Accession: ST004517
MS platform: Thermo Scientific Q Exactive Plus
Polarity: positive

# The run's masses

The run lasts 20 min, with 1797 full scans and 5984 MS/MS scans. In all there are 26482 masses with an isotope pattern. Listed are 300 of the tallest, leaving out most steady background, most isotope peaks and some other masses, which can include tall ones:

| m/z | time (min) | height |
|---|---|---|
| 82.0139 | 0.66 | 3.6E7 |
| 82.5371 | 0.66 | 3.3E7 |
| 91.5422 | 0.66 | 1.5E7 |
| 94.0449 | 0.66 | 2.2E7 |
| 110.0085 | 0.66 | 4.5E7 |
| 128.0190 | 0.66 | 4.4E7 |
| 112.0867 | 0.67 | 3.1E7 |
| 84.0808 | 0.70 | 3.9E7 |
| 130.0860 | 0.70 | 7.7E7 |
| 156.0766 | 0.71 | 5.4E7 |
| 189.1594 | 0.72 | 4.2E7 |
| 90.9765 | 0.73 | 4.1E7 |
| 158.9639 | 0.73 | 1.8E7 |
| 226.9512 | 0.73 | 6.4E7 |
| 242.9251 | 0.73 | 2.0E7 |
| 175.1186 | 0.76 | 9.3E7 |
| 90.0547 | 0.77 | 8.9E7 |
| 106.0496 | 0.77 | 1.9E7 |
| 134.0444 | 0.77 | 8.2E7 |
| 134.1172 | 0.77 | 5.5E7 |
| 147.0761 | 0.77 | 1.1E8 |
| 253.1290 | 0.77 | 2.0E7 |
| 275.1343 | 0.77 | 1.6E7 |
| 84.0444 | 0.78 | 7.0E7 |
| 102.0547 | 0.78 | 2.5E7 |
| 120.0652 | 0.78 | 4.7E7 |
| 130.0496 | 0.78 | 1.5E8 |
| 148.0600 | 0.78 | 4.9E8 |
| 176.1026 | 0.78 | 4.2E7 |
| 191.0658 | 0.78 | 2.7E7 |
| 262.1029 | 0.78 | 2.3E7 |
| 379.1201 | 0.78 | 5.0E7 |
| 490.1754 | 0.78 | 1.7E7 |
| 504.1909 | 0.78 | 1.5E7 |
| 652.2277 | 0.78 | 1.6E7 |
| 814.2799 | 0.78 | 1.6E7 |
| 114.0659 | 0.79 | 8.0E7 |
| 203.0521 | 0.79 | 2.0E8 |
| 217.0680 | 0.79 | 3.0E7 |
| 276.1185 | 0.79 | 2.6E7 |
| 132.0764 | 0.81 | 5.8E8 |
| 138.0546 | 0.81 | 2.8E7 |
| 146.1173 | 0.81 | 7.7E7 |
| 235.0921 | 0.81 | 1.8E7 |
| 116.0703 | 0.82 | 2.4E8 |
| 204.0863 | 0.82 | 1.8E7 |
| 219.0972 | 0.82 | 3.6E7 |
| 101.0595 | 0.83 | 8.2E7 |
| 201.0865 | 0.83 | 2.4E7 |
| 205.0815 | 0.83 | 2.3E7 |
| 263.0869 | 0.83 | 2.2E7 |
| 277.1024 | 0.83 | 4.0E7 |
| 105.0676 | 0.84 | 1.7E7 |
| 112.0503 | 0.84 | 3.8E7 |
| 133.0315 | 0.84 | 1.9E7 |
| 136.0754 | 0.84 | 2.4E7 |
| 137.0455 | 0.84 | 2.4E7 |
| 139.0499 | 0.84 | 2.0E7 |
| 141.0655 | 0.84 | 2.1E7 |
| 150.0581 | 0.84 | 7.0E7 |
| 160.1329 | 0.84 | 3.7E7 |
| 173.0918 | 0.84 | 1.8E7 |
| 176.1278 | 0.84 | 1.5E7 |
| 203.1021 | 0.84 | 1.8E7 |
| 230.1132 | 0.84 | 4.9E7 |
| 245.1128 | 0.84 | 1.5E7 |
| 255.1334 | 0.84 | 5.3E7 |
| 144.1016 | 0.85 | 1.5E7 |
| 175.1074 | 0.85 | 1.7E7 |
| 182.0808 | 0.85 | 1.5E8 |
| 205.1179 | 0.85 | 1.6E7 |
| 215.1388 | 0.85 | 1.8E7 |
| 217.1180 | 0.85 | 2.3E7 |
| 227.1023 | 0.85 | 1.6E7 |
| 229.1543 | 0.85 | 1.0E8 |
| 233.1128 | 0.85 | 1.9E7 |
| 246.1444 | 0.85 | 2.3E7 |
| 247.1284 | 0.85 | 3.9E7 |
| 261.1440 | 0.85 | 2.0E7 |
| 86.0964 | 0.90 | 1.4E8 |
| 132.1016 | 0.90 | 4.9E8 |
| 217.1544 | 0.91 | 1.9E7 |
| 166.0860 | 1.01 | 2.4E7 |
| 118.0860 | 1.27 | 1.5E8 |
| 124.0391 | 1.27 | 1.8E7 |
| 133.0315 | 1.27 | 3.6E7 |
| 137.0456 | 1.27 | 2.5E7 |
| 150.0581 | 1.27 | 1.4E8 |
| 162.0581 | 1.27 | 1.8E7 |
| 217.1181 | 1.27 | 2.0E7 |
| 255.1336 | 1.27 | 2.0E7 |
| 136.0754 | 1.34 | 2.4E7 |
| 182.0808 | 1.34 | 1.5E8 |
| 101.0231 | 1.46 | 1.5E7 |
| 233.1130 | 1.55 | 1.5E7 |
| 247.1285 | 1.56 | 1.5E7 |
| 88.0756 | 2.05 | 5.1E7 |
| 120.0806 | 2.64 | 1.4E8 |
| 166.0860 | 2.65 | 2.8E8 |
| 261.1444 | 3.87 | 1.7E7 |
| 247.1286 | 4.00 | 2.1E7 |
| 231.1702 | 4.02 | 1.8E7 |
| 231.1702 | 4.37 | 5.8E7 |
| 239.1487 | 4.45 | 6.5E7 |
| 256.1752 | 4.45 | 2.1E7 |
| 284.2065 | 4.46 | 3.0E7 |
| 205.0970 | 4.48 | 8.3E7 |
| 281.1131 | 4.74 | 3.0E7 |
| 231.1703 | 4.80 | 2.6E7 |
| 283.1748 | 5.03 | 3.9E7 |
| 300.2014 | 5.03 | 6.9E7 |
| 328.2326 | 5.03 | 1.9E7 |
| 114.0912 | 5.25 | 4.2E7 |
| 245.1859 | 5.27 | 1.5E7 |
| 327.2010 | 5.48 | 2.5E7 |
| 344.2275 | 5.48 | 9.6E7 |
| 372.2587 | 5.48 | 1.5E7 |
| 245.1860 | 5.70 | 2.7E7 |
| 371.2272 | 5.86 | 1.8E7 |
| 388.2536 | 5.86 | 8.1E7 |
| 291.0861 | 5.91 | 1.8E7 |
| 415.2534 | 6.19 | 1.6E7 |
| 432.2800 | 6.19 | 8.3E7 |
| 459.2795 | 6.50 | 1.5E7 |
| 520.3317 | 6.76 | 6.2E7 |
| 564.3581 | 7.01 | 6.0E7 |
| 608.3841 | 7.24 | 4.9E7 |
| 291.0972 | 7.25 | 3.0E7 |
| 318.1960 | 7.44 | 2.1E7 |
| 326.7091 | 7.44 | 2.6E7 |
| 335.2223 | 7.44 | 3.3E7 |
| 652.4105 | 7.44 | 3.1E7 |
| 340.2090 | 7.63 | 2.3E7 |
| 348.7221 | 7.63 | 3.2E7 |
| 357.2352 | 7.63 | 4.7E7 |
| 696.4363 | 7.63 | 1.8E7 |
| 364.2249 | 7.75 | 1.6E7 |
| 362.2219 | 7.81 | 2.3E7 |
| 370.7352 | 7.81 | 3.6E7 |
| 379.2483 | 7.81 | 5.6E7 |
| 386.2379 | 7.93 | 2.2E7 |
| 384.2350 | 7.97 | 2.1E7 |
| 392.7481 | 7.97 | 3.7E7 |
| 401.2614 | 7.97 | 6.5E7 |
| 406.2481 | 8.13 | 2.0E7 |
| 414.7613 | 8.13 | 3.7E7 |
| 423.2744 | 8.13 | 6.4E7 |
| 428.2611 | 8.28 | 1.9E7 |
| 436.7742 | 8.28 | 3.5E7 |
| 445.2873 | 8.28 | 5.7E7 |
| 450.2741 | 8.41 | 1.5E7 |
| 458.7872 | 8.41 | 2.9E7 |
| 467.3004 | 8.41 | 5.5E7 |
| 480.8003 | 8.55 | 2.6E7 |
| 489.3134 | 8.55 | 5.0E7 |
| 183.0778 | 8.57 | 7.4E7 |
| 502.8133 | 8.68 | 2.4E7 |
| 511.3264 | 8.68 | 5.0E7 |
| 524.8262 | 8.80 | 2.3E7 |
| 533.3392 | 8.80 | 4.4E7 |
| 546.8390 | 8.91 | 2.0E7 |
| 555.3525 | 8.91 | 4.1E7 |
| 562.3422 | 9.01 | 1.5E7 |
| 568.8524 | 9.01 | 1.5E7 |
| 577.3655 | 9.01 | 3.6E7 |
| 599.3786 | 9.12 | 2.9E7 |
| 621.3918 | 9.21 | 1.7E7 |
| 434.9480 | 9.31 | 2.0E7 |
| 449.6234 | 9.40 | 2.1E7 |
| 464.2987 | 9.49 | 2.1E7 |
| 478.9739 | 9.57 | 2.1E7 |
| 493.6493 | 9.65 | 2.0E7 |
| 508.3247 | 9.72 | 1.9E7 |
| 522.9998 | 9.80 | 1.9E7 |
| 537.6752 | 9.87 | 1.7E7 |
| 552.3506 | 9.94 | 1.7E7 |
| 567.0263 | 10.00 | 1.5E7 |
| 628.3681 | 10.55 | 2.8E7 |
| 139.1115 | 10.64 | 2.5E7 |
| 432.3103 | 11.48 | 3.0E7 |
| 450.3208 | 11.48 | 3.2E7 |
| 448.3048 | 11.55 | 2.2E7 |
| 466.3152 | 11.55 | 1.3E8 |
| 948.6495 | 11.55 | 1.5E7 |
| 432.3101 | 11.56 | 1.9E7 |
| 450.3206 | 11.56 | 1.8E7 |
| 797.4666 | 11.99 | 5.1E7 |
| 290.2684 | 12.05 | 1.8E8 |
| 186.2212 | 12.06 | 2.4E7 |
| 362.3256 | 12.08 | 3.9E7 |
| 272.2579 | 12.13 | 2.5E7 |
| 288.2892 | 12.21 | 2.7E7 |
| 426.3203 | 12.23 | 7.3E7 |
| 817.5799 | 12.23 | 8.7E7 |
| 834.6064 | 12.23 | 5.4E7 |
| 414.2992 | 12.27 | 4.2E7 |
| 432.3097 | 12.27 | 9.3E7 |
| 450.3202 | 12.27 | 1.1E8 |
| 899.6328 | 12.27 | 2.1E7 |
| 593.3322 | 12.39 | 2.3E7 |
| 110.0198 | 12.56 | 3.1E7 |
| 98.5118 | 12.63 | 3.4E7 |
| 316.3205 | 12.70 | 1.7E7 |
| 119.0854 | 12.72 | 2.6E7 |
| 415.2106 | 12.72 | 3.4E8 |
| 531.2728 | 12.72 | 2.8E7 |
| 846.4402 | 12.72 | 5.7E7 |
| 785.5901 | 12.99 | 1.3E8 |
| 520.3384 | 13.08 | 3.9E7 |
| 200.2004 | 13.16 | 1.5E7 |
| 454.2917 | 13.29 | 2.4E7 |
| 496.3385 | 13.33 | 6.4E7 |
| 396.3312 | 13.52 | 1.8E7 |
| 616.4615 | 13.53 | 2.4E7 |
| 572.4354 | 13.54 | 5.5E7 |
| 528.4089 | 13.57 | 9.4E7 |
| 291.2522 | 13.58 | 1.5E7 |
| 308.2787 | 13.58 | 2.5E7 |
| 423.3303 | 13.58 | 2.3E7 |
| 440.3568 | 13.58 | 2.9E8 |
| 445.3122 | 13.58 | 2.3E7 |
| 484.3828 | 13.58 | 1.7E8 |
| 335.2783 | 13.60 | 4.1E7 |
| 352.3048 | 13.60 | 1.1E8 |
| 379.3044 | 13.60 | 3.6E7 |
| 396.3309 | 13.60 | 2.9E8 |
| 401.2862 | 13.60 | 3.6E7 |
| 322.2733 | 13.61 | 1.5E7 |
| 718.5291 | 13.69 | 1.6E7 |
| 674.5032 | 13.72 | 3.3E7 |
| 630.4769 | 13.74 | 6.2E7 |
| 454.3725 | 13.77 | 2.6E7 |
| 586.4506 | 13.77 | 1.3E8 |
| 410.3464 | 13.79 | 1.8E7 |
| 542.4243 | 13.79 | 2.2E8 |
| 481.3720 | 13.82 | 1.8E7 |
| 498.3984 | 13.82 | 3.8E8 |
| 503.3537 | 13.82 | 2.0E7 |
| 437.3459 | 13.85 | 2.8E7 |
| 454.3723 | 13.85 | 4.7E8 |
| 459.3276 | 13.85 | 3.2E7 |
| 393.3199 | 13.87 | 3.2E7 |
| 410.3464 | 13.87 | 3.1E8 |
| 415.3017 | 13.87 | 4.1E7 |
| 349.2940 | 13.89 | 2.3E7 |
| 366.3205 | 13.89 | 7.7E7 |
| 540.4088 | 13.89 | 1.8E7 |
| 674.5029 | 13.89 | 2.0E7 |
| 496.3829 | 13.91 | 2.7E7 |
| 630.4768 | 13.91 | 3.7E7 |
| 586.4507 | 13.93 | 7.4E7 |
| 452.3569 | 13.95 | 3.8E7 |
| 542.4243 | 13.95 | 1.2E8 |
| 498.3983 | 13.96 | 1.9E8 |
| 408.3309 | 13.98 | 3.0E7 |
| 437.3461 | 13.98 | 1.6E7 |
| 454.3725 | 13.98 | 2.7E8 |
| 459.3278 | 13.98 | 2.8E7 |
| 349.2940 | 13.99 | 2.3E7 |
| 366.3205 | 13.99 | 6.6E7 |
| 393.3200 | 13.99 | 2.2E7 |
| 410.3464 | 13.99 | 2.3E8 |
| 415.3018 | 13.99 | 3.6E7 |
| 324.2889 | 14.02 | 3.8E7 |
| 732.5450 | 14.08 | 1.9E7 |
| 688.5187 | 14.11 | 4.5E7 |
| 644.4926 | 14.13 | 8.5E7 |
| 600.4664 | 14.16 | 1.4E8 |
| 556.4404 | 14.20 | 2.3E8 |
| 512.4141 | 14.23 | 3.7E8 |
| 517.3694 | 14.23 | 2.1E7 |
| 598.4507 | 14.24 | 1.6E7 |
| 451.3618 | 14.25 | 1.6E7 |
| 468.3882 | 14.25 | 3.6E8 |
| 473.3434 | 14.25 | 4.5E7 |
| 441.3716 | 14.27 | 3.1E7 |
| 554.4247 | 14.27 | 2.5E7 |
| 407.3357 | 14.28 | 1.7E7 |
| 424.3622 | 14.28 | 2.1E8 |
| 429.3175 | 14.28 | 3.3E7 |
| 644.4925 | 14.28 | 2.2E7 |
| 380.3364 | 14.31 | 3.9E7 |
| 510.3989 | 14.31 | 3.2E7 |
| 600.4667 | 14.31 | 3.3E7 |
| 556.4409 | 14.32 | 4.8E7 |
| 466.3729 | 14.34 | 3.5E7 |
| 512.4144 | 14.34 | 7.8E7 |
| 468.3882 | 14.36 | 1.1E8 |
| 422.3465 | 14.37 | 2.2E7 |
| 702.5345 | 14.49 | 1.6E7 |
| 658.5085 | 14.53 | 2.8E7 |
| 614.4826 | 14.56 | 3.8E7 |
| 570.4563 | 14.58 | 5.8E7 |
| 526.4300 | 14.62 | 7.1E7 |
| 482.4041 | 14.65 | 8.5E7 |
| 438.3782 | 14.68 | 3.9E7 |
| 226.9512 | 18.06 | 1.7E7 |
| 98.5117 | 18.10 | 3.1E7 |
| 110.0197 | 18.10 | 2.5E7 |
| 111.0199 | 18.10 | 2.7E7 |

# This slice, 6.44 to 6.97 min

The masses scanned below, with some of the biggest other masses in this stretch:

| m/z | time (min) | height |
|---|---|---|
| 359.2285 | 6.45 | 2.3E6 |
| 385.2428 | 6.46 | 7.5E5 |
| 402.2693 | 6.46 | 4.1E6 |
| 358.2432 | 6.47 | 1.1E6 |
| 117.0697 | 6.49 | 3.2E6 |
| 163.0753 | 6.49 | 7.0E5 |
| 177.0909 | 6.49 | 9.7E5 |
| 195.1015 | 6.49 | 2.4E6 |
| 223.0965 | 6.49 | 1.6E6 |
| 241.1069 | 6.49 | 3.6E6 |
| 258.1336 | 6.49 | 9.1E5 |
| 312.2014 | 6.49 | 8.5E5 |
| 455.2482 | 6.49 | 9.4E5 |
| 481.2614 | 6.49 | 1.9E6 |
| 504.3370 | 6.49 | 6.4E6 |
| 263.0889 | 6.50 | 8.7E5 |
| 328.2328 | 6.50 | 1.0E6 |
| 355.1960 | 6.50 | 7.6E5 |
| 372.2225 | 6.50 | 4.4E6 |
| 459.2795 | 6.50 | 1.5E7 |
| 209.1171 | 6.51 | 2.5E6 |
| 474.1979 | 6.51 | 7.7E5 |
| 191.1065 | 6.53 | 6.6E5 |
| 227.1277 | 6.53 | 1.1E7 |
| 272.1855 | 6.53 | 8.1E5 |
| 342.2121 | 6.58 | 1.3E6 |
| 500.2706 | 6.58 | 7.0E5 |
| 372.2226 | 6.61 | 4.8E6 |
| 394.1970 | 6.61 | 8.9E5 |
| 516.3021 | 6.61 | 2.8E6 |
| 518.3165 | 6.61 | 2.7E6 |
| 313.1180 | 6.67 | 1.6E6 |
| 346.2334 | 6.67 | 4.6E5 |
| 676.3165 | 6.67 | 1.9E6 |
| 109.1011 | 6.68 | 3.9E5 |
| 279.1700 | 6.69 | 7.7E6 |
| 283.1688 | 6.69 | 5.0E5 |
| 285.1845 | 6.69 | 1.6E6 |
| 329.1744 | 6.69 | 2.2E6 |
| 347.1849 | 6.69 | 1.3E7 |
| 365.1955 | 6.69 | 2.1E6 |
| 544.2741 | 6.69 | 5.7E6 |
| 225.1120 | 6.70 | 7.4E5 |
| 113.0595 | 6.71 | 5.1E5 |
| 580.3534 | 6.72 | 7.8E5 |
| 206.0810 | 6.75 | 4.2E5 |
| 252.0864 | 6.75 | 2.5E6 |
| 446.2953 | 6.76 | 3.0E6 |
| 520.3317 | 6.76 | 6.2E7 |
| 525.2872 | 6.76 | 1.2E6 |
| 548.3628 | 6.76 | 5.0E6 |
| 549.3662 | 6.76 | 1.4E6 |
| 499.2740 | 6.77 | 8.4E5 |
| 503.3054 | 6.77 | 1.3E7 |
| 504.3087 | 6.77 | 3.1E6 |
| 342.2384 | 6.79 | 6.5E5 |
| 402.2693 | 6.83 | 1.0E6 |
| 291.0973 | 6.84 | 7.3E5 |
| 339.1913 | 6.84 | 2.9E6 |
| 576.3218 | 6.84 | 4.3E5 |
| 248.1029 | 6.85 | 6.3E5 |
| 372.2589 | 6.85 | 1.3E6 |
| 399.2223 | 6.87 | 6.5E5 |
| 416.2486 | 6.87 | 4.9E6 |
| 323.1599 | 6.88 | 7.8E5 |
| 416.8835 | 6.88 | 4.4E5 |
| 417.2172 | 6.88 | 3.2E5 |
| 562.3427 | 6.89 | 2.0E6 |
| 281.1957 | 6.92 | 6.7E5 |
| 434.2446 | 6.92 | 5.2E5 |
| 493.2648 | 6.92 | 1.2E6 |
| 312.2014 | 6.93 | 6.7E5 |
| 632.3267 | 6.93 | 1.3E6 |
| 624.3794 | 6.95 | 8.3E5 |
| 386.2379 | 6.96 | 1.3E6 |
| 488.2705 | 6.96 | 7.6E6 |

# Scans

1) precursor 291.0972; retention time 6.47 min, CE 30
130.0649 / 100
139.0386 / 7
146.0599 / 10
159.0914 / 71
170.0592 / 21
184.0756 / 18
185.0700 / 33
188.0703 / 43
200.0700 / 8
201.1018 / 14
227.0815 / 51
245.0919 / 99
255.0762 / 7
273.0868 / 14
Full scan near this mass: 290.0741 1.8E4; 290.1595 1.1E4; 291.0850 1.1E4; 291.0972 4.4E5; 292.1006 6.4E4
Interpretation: Tentatively Malonyltryptophan, O=C(O)CC(=O)NC(Cc1c[nH]c2ccccc12)C(=O)O (C14H14N2O5, [M+H]+). (p = 0.67).
Peak formulas, by exact mass: m/z 130.0649 C9H8N+ | m/z 139.0386 C7H7O3+ | m/z 146.0599 C9H8NO+ | m/z 159.0914 C10H11N2+ | m/z 170.0592 C11H8NO+ | m/z 184.0756 C12H10NO+ | m/z 185.0700 C11H9N2O+ | m/z 188.0703 C11H10NO2+ | m/z 200.0700 C12H10NO2+ | m/z 201.1018 C12H13N2O+ | m/z 227.0815 C13H11N2O2+ | m/z 245.0919 C13H13N2O3+ | m/z 255.0762 C14H11N2O3+ | m/z 273.0868 C14H13N2O4+
Candidates for C14H14N2O5 [M+H]+, with the chance of each: Malonyltryptophan, O=C(O)CC(=O)NC(Cc1c[nH]c2ccccc12)C(=O)O: 67% | not listed: 33%

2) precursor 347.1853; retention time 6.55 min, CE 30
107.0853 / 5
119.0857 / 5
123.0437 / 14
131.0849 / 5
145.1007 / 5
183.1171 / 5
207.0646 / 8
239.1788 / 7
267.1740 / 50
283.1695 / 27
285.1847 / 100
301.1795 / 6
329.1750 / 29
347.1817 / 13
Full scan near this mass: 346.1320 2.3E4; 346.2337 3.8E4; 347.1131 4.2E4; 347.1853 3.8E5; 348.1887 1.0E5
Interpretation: Composition C20H27O5+; not identified further. (p = 1.00).
Peak formulas, by exact mass: m/z 107.0853 C8H11+ | m/z 119.0857 C9H11+ | m/z 123.0437 C7H7O2+ | m/z 131.0849 C10H11+ | m/z 145.1007 C11H13+ | m/z 183.1171 C14H15+ | m/z 207.0646 C11H11O4+ | m/z 239.1788 C18H23+ | m/z 267.1740 C19H23O+ | m/z 283.1695 C19H23O2+ | m/z 285.1847 C19H25O2+ | m/z 301.1795 C19H25O3+ | m/z 329.1750 C20H25O4+ | m/z 347.1817 C20H27O5+ precursor

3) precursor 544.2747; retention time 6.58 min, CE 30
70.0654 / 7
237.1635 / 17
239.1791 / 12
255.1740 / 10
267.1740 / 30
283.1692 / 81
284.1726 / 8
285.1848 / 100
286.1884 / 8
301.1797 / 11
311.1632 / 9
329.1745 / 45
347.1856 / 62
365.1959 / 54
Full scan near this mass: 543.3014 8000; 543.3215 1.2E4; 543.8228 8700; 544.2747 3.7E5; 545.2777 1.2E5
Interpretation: Ion C26H42NO11+, likely [M+NH4]+ of C26H38O11; structure open. (p = 0.98).
Peak formulas, by exact mass: m/z 237.1635 C18H21+ | m/z 239.1791 C18H23+ | m/z 255.1740 C18H23O+ | m/z 267.1740 C19H23O+ | m/z 283.1692 C19H23O2+ | m/z 285.1848 C19H25O2+ | m/z 301.1797 C19H25O3+ | m/z 347.1856 C20H27O5+ | m/z 365.1959 C20H29O6+

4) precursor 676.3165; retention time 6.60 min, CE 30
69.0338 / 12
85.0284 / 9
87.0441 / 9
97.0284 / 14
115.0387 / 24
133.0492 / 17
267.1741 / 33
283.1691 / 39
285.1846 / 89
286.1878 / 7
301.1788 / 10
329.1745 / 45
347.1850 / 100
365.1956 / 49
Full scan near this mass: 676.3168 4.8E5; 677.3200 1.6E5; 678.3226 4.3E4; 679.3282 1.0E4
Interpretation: Ion C31H50NO15+, likely [M+NH4]+ of C31H46O15; structure open. (p = 0.99).
Peak formulas, by exact mass: m/z 69.0338 C4H5O+ | m/z 85.0284 C4H5O2+ | m/z 87.0441 C4H7O2+ | m/z 97.0284 C5H5O2+ | m/z 115.0387 C5H7O3+ | m/z 133.0492 C5H9O4+ | m/z 267.1741 C19H23O+ | m/z 283.1691 C19H23O2+ | m/z 285.1846 C19H25O2+ | m/z 301.1788 C19H25O3+ | m/z 329.1745 C20H25O4+ | m/z 347.1850 C20H27O5+ | m/z 365.1956 C20H29O6+

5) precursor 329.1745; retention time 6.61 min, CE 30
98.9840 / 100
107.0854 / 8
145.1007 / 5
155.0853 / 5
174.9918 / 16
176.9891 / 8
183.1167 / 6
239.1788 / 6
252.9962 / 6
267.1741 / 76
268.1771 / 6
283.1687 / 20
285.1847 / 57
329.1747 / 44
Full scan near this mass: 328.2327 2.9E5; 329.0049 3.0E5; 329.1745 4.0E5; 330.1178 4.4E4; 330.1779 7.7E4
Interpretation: Comes out with scan 4, whose fragments include this mass, so it may be a piece broken off in the ion source. Going by this scan only: Tentative composition C20H25O4+. (p = 0.87).
Peak formulas, by exact mass: m/z 107.0854 C8H11+ | m/z 145.1007 C11H13+ | m/z 155.0853 C12H11+ | m/z 183.1167 C14H15+ | m/z 239.1788 C18H23+ | m/z 267.1741 C19H23O+ | m/z 283.1687 C19H23O2+ | m/z 285.1847 C19H25O2+ | m/z 329.1747 C20H25O4+ precursor

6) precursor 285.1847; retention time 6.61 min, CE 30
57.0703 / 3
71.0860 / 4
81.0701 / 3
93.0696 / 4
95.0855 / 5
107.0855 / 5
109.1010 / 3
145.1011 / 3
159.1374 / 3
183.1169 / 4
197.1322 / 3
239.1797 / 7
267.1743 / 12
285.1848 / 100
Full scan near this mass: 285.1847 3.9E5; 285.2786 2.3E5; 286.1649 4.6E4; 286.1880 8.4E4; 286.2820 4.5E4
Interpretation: Elutes with scan 3, which has this ion among its fragments, so it may be a piece broken off in the ion source. From this scan alone: Composition C19H25O2+; not identified further. (p = 1.00).
Peak formulas, by exact mass: m/z 57.0703 C4H9+ | m/z 71.0860 C5H11+ | m/z 81.0701 C6H9+ | m/z 93.0696 C7H9+ | m/z 95.0855 C7H11+ | m/z 107.0855 C8H11+ | m/z 109.1010 C8H13+ | m/z 145.1011 C11H13+ | m/z 159.1374 C9H19O2+ | m/z 183.1169 C14H15+ | m/z 197.1322 C15H17+ | m/z 239.1797 C18H23+ | m/z 267.1743 C19H23O+ | m/z 285.1848 C19H25O2+ precursor

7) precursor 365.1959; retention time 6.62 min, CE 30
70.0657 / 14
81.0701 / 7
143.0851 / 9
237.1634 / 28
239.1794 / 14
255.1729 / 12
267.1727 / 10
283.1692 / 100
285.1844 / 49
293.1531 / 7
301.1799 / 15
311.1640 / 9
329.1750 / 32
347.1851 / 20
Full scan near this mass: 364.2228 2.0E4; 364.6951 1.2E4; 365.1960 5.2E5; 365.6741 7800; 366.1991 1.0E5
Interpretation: Comes out with scan 3, which has this ion among its fragments, so it may be a piece broken off in the ion source. Without that clue: Precursor loses H2O to 347.1851, 2 H2O to 329.1750, CH2O2 + H2O to 301.1799. Fragments with one fitting formula: 143.0851 C11H11+, 81.0701 C6H9+, 70.0657 C4H8N+. Ranked ion formulas (unconfirmed): C21H25N4O2+ 0.15. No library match.

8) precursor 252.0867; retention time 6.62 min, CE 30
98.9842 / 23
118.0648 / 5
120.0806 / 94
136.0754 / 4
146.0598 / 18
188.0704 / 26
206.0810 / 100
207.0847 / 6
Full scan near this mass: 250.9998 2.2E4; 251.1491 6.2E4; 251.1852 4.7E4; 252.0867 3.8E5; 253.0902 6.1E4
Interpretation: Likely n-carboxyacetyl-d-phenylalanine, O=C(O)CC(=O)NC(Cc1ccccc1)C(=O)O (C12H13NO5, [M+H]+). (p = 0.74). Class: Carboxylic acids and derivatives.
Peak formulas, by exact mass: m/z 118.0648 C8H8N+ | m/z 120.0806 C8H10N+ phenylalanine immonium | m/z 136.0754 C8H10NO+ | m/z 146.0598 C9H8NO+ | m/z 188.0704 C11H10NO2+ | m/z 206.0810 C11H12NO3+
Candidates for C12H13NO5 [M+H]+, with the chance of each: n-carboxyacetyl-d-phenylalanine, O=C(O)CC(=O)NC(Cc1ccccc1)C(=O)O: 74% | not listed: 26%

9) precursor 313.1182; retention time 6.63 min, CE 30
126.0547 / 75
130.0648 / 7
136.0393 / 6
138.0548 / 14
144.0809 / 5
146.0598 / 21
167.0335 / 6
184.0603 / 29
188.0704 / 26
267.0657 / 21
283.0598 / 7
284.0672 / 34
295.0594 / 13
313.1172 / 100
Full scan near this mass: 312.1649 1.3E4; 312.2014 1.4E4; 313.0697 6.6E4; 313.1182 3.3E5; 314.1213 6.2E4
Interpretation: Ion C17H17N2O4+, likely [M+H]+ of C17H16N2O4; structure open. (p = 0.87).
Peak formulas, by exact mass: m/z 126.0547 C6H8NO2+ | m/z 130.0648 C9H8N+ | m/z 136.0393 C7H6NO2+ | m/z 138.0548 C7H8NO2+ | m/z 144.0809 C10H10N+ | m/z 146.0598 C9H8NO+ | m/z 167.0335 C8H7O4+ | m/z 184.0603 C8H10NO4+ | m/z 188.0704 C11H10NO2+ | m/z 267.0657 C16H11O4+ | m/z 313.1172 C17H17N2O4+ precursor
Candidates for C17H16N2O4 [M+H]+, with the chance of each: Calipyridone C, Cc1cc(O)cc(=O)n1C(Cc1c[nH]c2ccccc12)C(=O)O: 52% | not listed: 48%

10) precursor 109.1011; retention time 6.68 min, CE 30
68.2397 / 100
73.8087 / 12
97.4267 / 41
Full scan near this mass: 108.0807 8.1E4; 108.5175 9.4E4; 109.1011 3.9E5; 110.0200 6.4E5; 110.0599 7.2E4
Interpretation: Tentative composition C8H13+. This scan alone may not settle the call. Some main peaks are unassigned, so the spectrum may be mixed.

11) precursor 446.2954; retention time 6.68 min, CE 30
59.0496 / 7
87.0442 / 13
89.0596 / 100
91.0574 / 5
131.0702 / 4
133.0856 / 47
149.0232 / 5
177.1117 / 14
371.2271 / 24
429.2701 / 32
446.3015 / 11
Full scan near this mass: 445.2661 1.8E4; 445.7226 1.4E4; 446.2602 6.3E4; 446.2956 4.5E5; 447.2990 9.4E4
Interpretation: Ion C19H44NO10+, likely [M+NH4]+ of C19H40O10; structure open. (p = 0.98).
Peak formulas, by exact mass: m/z 59.0496 C3H7O+ | m/z 87.0442 C4H7O2+ | m/z 89.0596 C4H9O2+ | m/z 131.0702 C6H11O3+ | m/z 149.0232 C8H5O3+ | m/z 177.1117 C8H17O4+ | m/z 371.2271 C16H35O9+ | m/z 429.2701 C19H41O10+
Candidates for C19H40O10 [M+NH4]+, with the chance of each: CC(O)COCCOCCOCCOCCOCCOCCOCCOCCO: 27% | CC(CO)OCCOCCOCCOCCOCCOCCOCCOCCO (in silico): 9% | nonaethylene glycol monomethyl ether, COCCOCCOCCOCCOCCOCCOCCOCCOCCO: 7% | OCCCOCCOCCOCCOCCOCCOCCOCCOCCO (in silico): 4% | not listed: 53%

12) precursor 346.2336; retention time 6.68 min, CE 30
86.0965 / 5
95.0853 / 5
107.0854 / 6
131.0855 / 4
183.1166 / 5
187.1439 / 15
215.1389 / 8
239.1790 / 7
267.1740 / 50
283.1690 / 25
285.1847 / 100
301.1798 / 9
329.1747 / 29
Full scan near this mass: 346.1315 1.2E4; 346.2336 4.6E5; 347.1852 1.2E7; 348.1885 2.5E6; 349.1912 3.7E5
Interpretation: Composition C16H32N3O5+; not identified further. This scan alone may not settle the call. Some main peaks are unassigned, so the spectrum may be mixed.

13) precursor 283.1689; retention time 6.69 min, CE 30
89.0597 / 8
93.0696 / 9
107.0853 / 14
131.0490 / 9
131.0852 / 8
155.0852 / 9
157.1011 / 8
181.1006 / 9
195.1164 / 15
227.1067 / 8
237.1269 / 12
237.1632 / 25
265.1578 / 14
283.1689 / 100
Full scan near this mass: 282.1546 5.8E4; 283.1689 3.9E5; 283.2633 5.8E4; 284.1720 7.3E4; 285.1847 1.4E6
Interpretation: Comes out with scan 3, whose fragments include this mass, so it may be a piece formed before the scan. Going by this scan only: Composition C19H23O2+; not identified further. (p = 0.98).
Peak formulas, by exact mass: m/z 93.0696 C7H9+ | m/z 107.0853 C8H11+ | m/z 131.0490 C9H7O+ | m/z 131.0852 C10H11+ | m/z 155.0852 C12H11+ | m/z 157.1011 C12H13+ | m/z 181.1006 C14H13+ | m/z 195.1164 C15H15+ | m/z 227.1067 C15H15O2+ | m/z 237.1269 C17H17O+ | m/z 237.1632 C18H21+ | m/z 265.1578 C19H21O+ | m/z 283.1689 C19H23O2+ precursor

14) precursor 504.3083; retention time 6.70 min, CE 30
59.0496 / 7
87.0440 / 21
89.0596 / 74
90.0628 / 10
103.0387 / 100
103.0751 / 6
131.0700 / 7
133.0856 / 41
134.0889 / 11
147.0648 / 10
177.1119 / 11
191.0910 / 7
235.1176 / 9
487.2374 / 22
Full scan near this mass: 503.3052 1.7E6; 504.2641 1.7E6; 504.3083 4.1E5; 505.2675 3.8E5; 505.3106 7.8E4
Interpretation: Likely undecaethylene glycol, OCCOCCOCCOCCOCCOCCOCCOCCOCCOCCOCCO (C22H46O12, [M+H]+). The selected precursor is its M+1 isotope peak. (p = 0.90) The spectrum may be mixed.

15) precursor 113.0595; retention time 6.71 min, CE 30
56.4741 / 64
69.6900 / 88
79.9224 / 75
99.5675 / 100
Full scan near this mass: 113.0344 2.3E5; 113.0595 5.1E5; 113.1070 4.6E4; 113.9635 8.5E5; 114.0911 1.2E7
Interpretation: Tentative composition C6H9O2+. This scan alone may not settle the call. Some main peaks are unassigned, so the spectrum may be mixed.

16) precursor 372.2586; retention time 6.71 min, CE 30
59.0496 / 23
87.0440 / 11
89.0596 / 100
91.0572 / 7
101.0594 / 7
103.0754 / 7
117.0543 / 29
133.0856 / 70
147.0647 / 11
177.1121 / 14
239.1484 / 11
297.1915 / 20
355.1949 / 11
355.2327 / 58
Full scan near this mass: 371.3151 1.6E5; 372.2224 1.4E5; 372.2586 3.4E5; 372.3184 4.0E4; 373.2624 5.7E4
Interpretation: Ion C16H38NO8+, likely [M+NH4]+ of C16H34O8; structure open. (p = 0.93). Class: Organooxygen compounds. This scan alone may not settle the call.
Peak formulas, by exact mass: m/z 59.0496 C3H7O+ | m/z 87.0440 C4H7O2+ | m/z 89.0596 C4H9O2+ | m/z 101.0594 C5H9O2+ | m/z 103.0754 C5H11O2+ | m/z 117.0543 C5H9O3+ | m/z 147.0647 C6H11O4+ | m/z 177.1121 C8H17O4+ | m/z 239.1484 C10H23O6+ | m/z 297.1915 C13H29O7+ | m/z 355.2327 C16H35O8+
Candidates for C16H34O8 [M+NH4]+, with the chance of each: COCCOCCOCCOCCOCCOCCOCCOC: 7% | CC(O)COC(C)COCCOCCOCCOCCOCCO (in silico): 5% | OCCCOCCOCCOCCOCCOCCOCCCO: 3% | not listed: 85%

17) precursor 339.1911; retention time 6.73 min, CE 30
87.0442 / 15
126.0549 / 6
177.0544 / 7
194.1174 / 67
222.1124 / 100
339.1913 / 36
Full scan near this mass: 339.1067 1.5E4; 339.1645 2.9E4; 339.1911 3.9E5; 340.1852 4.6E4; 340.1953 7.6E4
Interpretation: Tentative composition C17H27N2O5+. The call may need more than this one scan. (p = 0.62).
Peak formulas, by exact mass: m/z 87.0442 C4H7O2+ | m/z 126.0549 C6H8NO2+ | m/z 177.0544 C10H9O3+ | m/z 194.1174 C11H16NO2+ | m/z 222.1124 C12H16NO3+ | m/z 339.1913 C17H27N2O5+ precursor

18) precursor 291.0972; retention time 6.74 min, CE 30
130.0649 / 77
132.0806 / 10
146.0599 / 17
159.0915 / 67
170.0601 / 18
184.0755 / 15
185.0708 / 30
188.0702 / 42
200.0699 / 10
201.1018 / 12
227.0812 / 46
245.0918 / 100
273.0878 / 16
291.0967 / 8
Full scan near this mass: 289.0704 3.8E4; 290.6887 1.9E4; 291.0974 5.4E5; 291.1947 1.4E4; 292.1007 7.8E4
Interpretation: Tentatively Malonyltryptophan, O=C(O)CC(=O)NC(Cc1c[nH]c2ccccc12)C(=O)O (C14H14N2O5, [M+H]+). (p = 0.67).
Peak formulas, by exact mass: m/z 130.0649 C9H8N+ | m/z 132.0806 C9H10N+ | m/z 146.0599 C9H8NO+ | m/z 159.0915 C10H11N2+ | m/z 170.0601 C11H8NO+ | m/z 184.0755 C12H10NO+ | m/z 185.0708 C11H9N2O+ | m/z 188.0702 C11H10NO2+ | m/z 200.0699 C12H10NO2+ | m/z 201.1018 C12H13N2O+ | m/z 227.0812 C13H11N2O2+ | m/z 245.0918 C13H13N2O3+ | m/z 273.0878 C14H13N2O4+ | m/z 291.0967 C14H15N2O5+ precursor
Candidates for C14H14N2O5 [M+H]+, with the chance of each: Malonyltryptophan, O=C(O)CC(=O)NC(Cc1c[nH]c2ccccc12)C(=O)O: 67% | not listed: 33%

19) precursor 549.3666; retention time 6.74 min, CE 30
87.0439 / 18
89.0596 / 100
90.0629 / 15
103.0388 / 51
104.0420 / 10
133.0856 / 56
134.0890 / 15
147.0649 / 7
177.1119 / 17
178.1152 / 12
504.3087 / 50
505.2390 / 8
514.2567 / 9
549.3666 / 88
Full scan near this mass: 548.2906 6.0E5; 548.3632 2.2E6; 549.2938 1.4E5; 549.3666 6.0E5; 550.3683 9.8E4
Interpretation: Ion C24H54NO12+, likely [M+NH4]+ of C24H50O12; structure open. (p = 0.88) Class: Organooxygen compounds. The selected precursor is its M+1 isotope peak.

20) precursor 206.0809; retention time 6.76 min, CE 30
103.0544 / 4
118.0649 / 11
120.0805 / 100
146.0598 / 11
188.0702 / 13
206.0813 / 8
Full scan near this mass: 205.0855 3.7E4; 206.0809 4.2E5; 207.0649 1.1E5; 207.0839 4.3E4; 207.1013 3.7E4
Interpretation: Elutes with scan 8, whose fragments include this mass, so it may be a piece formed before the scan. From this scan alone: Composition C11H12NO3+; not identified further. (p = 1.00).
Peak formulas, by exact mass: m/z 103.0544 C8H7+ | m/z 118.0649 C8H8N+ | m/z 120.0805 C8H10N+ | m/z 146.0598 C9H8NO+ | m/z 188.0702 C11H10NO2+ | m/z 206.0813 C11H12NO3+ precursor
Candidates for C11H11NO3 [M+H]+, with the chance of each: 3-(2,3-dihydroindol-1-yl)-3-oxopropanoic acid, O=C(O)CC(=O)N1CCc2ccccc21: 12% | O=C(O)CC(=O)NC=Cc1ccccc1 (in silico): 3% | not listed: 85%

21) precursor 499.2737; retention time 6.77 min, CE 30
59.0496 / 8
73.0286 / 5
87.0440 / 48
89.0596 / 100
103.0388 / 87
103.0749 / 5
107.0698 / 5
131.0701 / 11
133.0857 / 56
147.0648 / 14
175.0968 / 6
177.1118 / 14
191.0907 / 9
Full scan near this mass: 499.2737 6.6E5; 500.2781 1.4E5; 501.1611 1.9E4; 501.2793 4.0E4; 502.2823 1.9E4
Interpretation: Composition C22H43O12+; not identified further. (p = 0.98).
Peak formulas, by exact mass: m/z 59.0496 C3H7O+ | m/z 73.0286 C3H5O2+ | m/z 87.0440 C4H7O2+ | m/z 89.0596 C4H9O2+ | m/z 103.0388 C4H7O3+ | m/z 103.0749 C5H11O2+ | m/z 107.0698 C4H11O3+ | m/z 131.0701 C6H11O3+ | m/z 147.0648 C6H11O4+ | m/z 175.0968 C8H15O4+ | m/z 177.1118 C8H17O4+ | m/z 191.0907 C8H15O5+

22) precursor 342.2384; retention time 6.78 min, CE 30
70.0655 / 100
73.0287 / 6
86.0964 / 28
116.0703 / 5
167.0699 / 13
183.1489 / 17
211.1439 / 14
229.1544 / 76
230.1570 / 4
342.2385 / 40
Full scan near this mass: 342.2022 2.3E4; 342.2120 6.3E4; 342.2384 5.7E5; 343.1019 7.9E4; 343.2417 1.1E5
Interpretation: Neutral formula C17H31N3O4 ([M+H]+); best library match diprotin A, SMILES CCC(C)C(N)C(=O)N1CCCC1C(=O)NC(C(=O)O)C(C)CC. Stereochemistry is not determined. (Organic acids and derivatives > Carboxylic acids and derivatives).
Peak formulas, by exact mass: m/z 70.0655 C4H8N+ | m/z 86.0964 C5H12N+ | m/z 116.0703 C5H10NO2+ | m/z 183.1489 C10H19N2O+ | m/z 211.1439 C11H19N2O2+ | m/z 229.1544 C11H21N2O3+ | m/z 342.2385 C17H32N3O4+ precursor

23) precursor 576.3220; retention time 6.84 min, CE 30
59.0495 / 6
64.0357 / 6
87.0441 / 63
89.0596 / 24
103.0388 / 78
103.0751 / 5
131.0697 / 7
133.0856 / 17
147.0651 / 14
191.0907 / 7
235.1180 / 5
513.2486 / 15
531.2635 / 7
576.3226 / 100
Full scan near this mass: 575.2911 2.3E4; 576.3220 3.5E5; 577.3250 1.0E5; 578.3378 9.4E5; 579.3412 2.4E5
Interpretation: Ion C24H50NO14+, likely [M+NH4]+ of C24H46O14; structure open. (p = 0.93). Class: Carboxylic acids and derivatives.
Peak formulas, by exact mass: m/z 59.0495 C3H7O+ | m/z 87.0441 C4H7O2+ | m/z 89.0596 C4H9O2+ | m/z 103.0388 C4H7O3+ | m/z 103.0751 C5H11O2+ | m/z 131.0697 C6H11O3+ | m/z 147.0651 C6H11O4+ | m/z 191.0907 C8H15O5+ | m/z 235.1180 C10H19O6+ | m/z 531.2635 C22H43O14+ | m/z 576.3226 C24H50NO14+ precursor
Candidates for C24H46O14 [M+NH4]+, with the chance of each: CC(=O)OCCOCCOCCOCCOCCOCCOCCOCCOCCOCCOCC(=O)O: 52% | O=CCOCCOCCOCCOCCOCCOCCOCCOCCOCCOCCOCC(=O)O: 6% | not listed: 42%

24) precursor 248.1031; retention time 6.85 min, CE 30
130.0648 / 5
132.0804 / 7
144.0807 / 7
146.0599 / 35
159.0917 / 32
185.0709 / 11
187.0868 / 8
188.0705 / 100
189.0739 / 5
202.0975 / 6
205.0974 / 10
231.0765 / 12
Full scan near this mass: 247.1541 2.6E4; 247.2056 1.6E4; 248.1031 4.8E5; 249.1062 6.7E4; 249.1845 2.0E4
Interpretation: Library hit: c1(CC(NC(N)=O)C(=O)O)c[nH]c2ccccc12; C12H13N3O3; [M+H]+.
Peak formulas, by exact mass: m/z 130.0648 C9H8N+ indolylmethyl (quinolinium) | m/z 132.0804 C9H10N+ (piece *Cc1c[nH]c2ccccc12) | m/z 144.0807 C10H10N+ | m/z 146.0599 C9H8NO+ | m/z 159.0917 C10H11N2+ tryptophan immonium | m/z 185.0709 C11H9N2O+ | m/z 187.0868 C11H11N2O+ | m/z 188.0705 C11H10NO2+ (piece *C(Cc1c[nH]c2ccccc12)C(=O)O) | m/z 202.0975 C11H12N3O+ | m/z 205.0974 C11H13N2O2+ | m/z 231.0765 C12H11N2O3+

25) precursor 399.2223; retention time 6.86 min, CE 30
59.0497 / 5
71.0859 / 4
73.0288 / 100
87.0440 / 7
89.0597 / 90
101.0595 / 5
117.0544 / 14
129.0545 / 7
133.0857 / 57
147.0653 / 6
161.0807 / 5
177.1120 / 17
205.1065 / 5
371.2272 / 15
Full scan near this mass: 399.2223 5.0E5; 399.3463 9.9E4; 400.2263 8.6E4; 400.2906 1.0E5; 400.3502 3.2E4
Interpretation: Ion C17H35O10+, likely [M+H]+ of C17H34O10; structure open. (p = 0.91).
Peak formulas, by exact mass: m/z 59.0497 C3H7O+ | m/z 71.0859 C5H11+ | m/z 73.0288 C3H5O2+ | m/z 87.0440 C4H7O2+ | m/z 89.0597 C4H9O2+ | m/z 101.0595 C5H9O2+ | m/z 117.0544 C5H9O3+ | m/z 129.0545 C6H9O3+ | m/z 147.0653 C6H11O4+ | m/z 161.0807 C7H13O4+ | m/z 177.1120 C8H17O4+ | m/z 205.1065 C9H17O5+ | m/z 371.2272 C16H35O9+
Candidates for C17H34O10 [M+H]+, with the chance of each: O=COCCOCCOCCOCCOCCOCCOCCOCCO (in silico): 17% | O=C(O)CCOCCOCCOCCOCCOCCOCCOCCO: 15% | not listed: 68%

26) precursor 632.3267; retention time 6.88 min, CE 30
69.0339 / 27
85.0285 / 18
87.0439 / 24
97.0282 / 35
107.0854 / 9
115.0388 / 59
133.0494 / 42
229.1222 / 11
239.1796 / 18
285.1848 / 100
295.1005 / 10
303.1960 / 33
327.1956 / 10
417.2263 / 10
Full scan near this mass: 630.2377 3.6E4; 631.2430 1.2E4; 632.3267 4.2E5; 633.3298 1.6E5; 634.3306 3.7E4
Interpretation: Ion C30H50NO13+, likely [M+NH4]+ of C30H46O13; structure open. (p = 0.97).
Peak formulas, by exact mass: m/z 69.0339 C4H5O+ | m/z 85.0285 C4H5O2+ | m/z 87.0439 C4H7O2+ | m/z 97.0282 C5H5O2+ | m/z 107.0854 C8H11+ | m/z 115.0388 C5H7O3+ | m/z 133.0494 C5H9O4+ | m/z 229.1222 C15H17O2+ | m/z 239.1796 C18H23+ | m/z 285.1848 C19H25O2+ | m/z 303.1960 C19H27O3+ | m/z 327.1956 C21H27O3+

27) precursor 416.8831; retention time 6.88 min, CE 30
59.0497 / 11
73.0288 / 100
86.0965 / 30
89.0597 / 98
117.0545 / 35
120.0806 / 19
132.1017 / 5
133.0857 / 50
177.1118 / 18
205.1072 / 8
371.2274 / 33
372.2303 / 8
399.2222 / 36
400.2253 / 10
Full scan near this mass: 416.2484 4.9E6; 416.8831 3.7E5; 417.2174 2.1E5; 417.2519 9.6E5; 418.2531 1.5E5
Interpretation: Fragments with one fitting formula: 132.1017 C6H14NO2+, 120.0806 C8H10N+, 117.0545 C5H9O3+, 89.0597 C4H9O2+, 86.0965 C5H12N+, 73.0288 C3H5O2+, 59.0497 C3H7O+. Formula: undetermined. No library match. The spectrum may be mixed.

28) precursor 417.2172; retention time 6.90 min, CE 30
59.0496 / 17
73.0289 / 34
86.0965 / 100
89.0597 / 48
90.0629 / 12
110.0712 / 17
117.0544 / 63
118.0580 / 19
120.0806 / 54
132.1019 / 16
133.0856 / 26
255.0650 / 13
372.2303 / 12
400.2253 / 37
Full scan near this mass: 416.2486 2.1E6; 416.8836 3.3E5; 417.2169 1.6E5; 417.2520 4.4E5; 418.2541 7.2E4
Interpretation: Fragments with one fitting formula: 132.1019 C6H14NO2+, 120.0806 C8H10N+, 117.0544 C5H9O3+, 110.0712 C5H8N3+, 89.0597 C4H9O2+, 86.0965 C5H12N+, 73.0289 C3H5O2+, 59.0496 C3H7O+. Formula: undetermined. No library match. The spectrum may be mixed.

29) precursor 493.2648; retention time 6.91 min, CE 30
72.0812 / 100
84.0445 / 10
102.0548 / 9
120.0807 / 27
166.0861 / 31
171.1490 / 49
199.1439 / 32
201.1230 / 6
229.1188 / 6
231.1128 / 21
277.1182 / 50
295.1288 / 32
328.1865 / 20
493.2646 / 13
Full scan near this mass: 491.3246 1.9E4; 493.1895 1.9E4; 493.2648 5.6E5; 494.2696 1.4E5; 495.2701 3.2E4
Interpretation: Ion C24H37N4O7+, likely [M+H]+ of C24H36N4O7; structure open. (p = 1.00).
Peak formulas, by exact mass: m/z 72.0812 C4H10N+ | m/z 84.0445 C4H6NO+ | m/z 102.0548 C4H8NO2+ | m/z 120.0807 C8H10N+ | m/z 166.0861 C9H12NO2+ | m/z 171.1490 C9H19N2O+ | m/z 199.1439 C10H19N2O2+ | m/z 201.1230 C9H17N2O3+ | m/z 229.1188 C10H17N2O4+ | m/z 231.1128 C13H15N2O2+ | m/z 277.1182 C14H17N2O4+ | m/z 295.1288 C14H19N2O5+ | m/z 328.1865 C15H26N3O5+ | m/z 493.2646 C24H37N4O7+ precursor
Candidates for C24H36N4O7 [M+H]+, with the chance of each: CC(C)C(N)C(=O)NC(C(=O)NC(CCC(=O)O)C(=O)NC(Cc1ccccc1)C(=O)O)C(C)C (in silico): 22% | not listed: 78%

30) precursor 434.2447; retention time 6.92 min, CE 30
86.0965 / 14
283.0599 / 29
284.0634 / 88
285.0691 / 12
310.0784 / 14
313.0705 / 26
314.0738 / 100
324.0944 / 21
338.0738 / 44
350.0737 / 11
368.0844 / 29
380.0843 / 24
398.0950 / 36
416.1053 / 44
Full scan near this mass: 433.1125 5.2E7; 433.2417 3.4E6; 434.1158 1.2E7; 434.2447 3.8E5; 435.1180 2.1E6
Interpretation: Fragments with one fitting formula: 86.0965 C5H12N+. Formula: undetermined. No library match. The spectrum may be mixed.

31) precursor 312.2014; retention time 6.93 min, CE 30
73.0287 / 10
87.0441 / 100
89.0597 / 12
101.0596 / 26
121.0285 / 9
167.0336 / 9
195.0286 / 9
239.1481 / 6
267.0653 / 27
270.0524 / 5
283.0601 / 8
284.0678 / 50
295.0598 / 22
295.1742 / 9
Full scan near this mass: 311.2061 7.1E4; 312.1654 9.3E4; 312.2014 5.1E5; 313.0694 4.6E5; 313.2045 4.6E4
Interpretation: Ion C13H30NO7+, likely [M+NH4]+ of C13H26O7; structure open. (p = 0.96).
Peak formulas, by exact mass: m/z 73.0287 C3H5O2+ | m/z 87.0441 C4H7O2+ | m/z 89.0597 C4H9O2+ | m/z 101.0596 C5H9O2+ | m/z 121.0285 C7H5O2+ | m/z 239.1481 C10H23O6+ | m/z 295.1742 C13H27O7+
Candidates for C13H26O7 [M+NH4]+, with the chance of each: OCCOCCOCCOCCOCCOCC1CO1: 12% | O=CCCOCCOCCOCCOCCOCCO (in silico): 12% | CCOC(=O)CCOCCOCCOCCOCCO: 9% | not listed: 67%

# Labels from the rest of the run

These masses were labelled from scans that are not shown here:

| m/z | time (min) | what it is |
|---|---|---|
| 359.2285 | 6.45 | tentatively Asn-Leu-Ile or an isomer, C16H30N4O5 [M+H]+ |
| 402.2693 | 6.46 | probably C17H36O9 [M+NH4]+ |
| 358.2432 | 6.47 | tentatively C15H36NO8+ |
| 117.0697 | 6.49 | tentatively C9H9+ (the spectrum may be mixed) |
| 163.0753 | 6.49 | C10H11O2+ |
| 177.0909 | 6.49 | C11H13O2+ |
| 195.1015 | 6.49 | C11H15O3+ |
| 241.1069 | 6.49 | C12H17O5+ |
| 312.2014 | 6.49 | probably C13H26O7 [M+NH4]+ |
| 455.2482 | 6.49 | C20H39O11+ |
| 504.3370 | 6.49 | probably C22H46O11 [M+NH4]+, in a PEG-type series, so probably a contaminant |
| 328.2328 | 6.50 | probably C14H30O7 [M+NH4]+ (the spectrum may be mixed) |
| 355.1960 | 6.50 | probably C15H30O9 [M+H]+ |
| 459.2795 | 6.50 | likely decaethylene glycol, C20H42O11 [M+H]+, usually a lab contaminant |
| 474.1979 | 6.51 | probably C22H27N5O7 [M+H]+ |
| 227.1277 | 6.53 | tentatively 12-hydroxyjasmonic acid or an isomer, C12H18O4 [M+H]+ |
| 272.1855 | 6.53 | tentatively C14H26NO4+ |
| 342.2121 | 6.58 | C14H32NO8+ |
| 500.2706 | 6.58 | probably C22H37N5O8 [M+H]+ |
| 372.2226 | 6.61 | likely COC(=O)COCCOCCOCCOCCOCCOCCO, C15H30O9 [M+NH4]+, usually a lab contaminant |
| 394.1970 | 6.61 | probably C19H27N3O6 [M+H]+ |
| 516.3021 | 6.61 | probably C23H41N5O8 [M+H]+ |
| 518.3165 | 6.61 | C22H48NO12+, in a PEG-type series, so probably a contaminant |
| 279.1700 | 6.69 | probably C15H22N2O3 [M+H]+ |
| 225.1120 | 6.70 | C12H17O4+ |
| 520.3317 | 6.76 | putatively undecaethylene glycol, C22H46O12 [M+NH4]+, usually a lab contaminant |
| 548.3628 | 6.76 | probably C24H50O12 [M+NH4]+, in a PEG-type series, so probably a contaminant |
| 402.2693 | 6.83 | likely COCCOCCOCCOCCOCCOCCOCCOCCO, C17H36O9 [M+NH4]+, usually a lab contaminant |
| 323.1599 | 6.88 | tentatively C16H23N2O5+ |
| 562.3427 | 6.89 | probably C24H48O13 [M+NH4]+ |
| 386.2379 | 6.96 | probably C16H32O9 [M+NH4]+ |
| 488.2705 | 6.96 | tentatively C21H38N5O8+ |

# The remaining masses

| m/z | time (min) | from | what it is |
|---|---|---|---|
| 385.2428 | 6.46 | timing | probably [M+H]+ of the molecule that gives 402.2693 (C17H36O9) |
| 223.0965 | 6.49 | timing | probably [M+H-H2O]+ of the molecule that gives 241.1069 (C12H16O5) |
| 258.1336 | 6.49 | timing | probably [M+NH4]+ of the molecule that gives 241.1069 (C12H16O5) |
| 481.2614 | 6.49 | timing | probably [M+Na]+ of the molecule that gives 459.2795 (likely decaethylene glycol), usually a lab contaminant |
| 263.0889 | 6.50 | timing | probably [M+Na]+ of the molecule that gives 241.1069 (C12H16O5) |
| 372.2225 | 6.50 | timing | probably [M+NH4]+ of the molecule that gives 355.1960 (C15H30O9) |
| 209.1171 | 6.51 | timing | probably [M+H-H2O]+ of the molecule that gives 227.1277 (tentatively 12-hydroxyjasmonic acid or an isomer) |
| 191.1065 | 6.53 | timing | probably [M+H-2H2O]+ of the molecule that gives 227.1277 (tentatively 12-hydroxyjasmonic acid or an isomer) |
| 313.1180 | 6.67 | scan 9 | probably C17H16N2O4 [M+H]+ |
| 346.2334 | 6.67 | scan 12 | probably C16H32N3O5+ (the spectrum may be mixed) |
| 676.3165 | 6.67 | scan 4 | probably C31H46O15 [M+NH4]+ |
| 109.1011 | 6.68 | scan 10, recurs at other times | tentatively C8H13+ (the spectrum may be mixed) (perhaps background, or a peak's tail) |
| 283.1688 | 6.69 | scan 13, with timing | C19H23O2+, probably an in-source fragment of the molecule that gives 544.2741 (C26H38O11) |
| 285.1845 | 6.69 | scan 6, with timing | C19H25O2+, probably an in-source fragment of the molecule that gives 544.2741 (C26H38O11) |
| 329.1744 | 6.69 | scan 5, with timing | C20H25O4+, probably an in-source fragment of the molecule that gives 676.3165 (C31H46O15) |
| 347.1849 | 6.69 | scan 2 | C20H27O5+ |
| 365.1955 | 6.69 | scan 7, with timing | probably an in-source fragment of the molecule that gives 544.2741 (C26H38O11) |
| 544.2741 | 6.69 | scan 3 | probably C26H38O11 [M+NH4]+ |
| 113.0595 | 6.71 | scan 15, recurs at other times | tentatively C6H9O2+ (the spectrum may be mixed) (perhaps background, or a peak's tail) |
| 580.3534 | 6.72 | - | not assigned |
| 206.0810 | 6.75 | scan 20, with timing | C11H12NO3+, probably an in-source fragment of the molecule that gives 252.0864 (likely n-carboxyacetyl-d-phenylalanine) |
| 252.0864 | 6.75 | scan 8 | likely n-carboxyacetyl-d-phenylalanine, C12H13NO5 [M+H]+ |
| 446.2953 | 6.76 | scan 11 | probably C19H40O10 [M+NH4]+ |
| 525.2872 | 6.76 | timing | probably [M+Na]+ of the molecule that gives 520.3317 (putatively undecaethylene glycol), usually a lab contaminant |
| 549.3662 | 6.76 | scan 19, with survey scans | probably an isotope peak of 548.3628 |
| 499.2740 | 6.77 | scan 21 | C22H43O12+ |
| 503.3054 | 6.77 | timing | probably [M+H]+ of the molecule that gives 520.3317 (putatively undecaethylene glycol), usually a lab contaminant |
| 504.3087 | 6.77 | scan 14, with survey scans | probably an isotope peak of 503.3054 |
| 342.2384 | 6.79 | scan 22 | putatively diprotin A or an isomer, C17H31N3O4 [M+H]+ |
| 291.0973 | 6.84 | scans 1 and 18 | tentatively Malonyltryptophan, C14H14N2O5 [M+H]+ |
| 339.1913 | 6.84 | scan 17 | tentatively C17H27N2O5+ |
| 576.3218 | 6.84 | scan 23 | probably C24H46O14 [M+NH4]+ |
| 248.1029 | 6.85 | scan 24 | putatively NC(=O)NC(Cc1c[nH]c2ccccc12)C(=O)O, C12H13N3O3 [M+H]+ |
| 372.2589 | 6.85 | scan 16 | probably C16H34O8 [M+NH4]+ |
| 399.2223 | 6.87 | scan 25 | probably C17H34O10 [M+H]+ |
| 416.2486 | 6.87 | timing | probably [M+NH4]+ of the molecule that gives 399.2223 (C17H34O10) |
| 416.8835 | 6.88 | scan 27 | not assigned |
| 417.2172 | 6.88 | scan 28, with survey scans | probably an isotope peak of 416.8835 |
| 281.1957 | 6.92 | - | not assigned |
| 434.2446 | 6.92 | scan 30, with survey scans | probably an isotope peak of 433.2416 |
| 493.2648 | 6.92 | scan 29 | probably C24H36N4O7 [M+H]+ |
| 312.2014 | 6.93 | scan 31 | probably C13H26O7 [M+NH4]+ |
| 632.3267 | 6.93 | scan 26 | probably C30H46O13 [M+NH4]+ |
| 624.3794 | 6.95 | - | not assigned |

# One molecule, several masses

- At 6.46 min, 2 masses probably come from one molecule, C17H36O9: 402.2693 [M+NH4]+ and 385.2428 [M+H]+.
- At 6.49 min, 4 masses probably come from one molecule, C12H16O5: 241.1069 [M+H]+, 263.0889 [M+Na]+, 258.1336 [M+NH4]+ and 223.0965 [M+H-H2O]+.
- At 6.50 min, 2 masses probably come from one molecule, likely decaethylene glycol (C20H42O11), usually a lab contaminant: 459.2795 [M+H]+ and 481.2614 [M+Na]+.
- At 6.50 min, 2 masses probably come from one molecule, C15H30O9: 355.1960 [M+H]+ and 372.2225 [M+NH4]+.
- At 6.53 min, 3 masses probably come from one molecule, tentatively 12-hydroxyjasmonic acid or an isomer (C12H18O4): 227.1277 [M+H]+, 209.1171 [M+H-H2O]+ and 191.1065 [M+H-2H2O]+.
- At 6.67 min, 2 masses probably come from one molecule, C31H46O15: 676.3165 [M+NH4]+ and 329.1744 fragment.
- At 6.69 min, 4 masses probably come from one molecule, C26H38O11: 544.2741 [M+NH4]+, 283.1688 fragment, 285.1845 fragment and 365.1955 fragment.
- At 6.75 min, 2 masses probably come from one molecule, likely n-carboxyacetyl-d-phenylalanine (C12H13NO5): 252.0864 [M+H]+ and 206.0810 fragment.
- At 6.76 min, 3 masses probably come from one molecule, putatively undecaethylene glycol (C22H46O12), usually a lab contaminant: 520.3317 [M+NH4]+, 503.3054 [M+H]+ and 525.2872 [M+Na]+.
- At 6.87 min, 2 masses probably come from one molecule, C17H34O10: 399.2223 [M+H]+ and 416.2486 [M+NH4]+.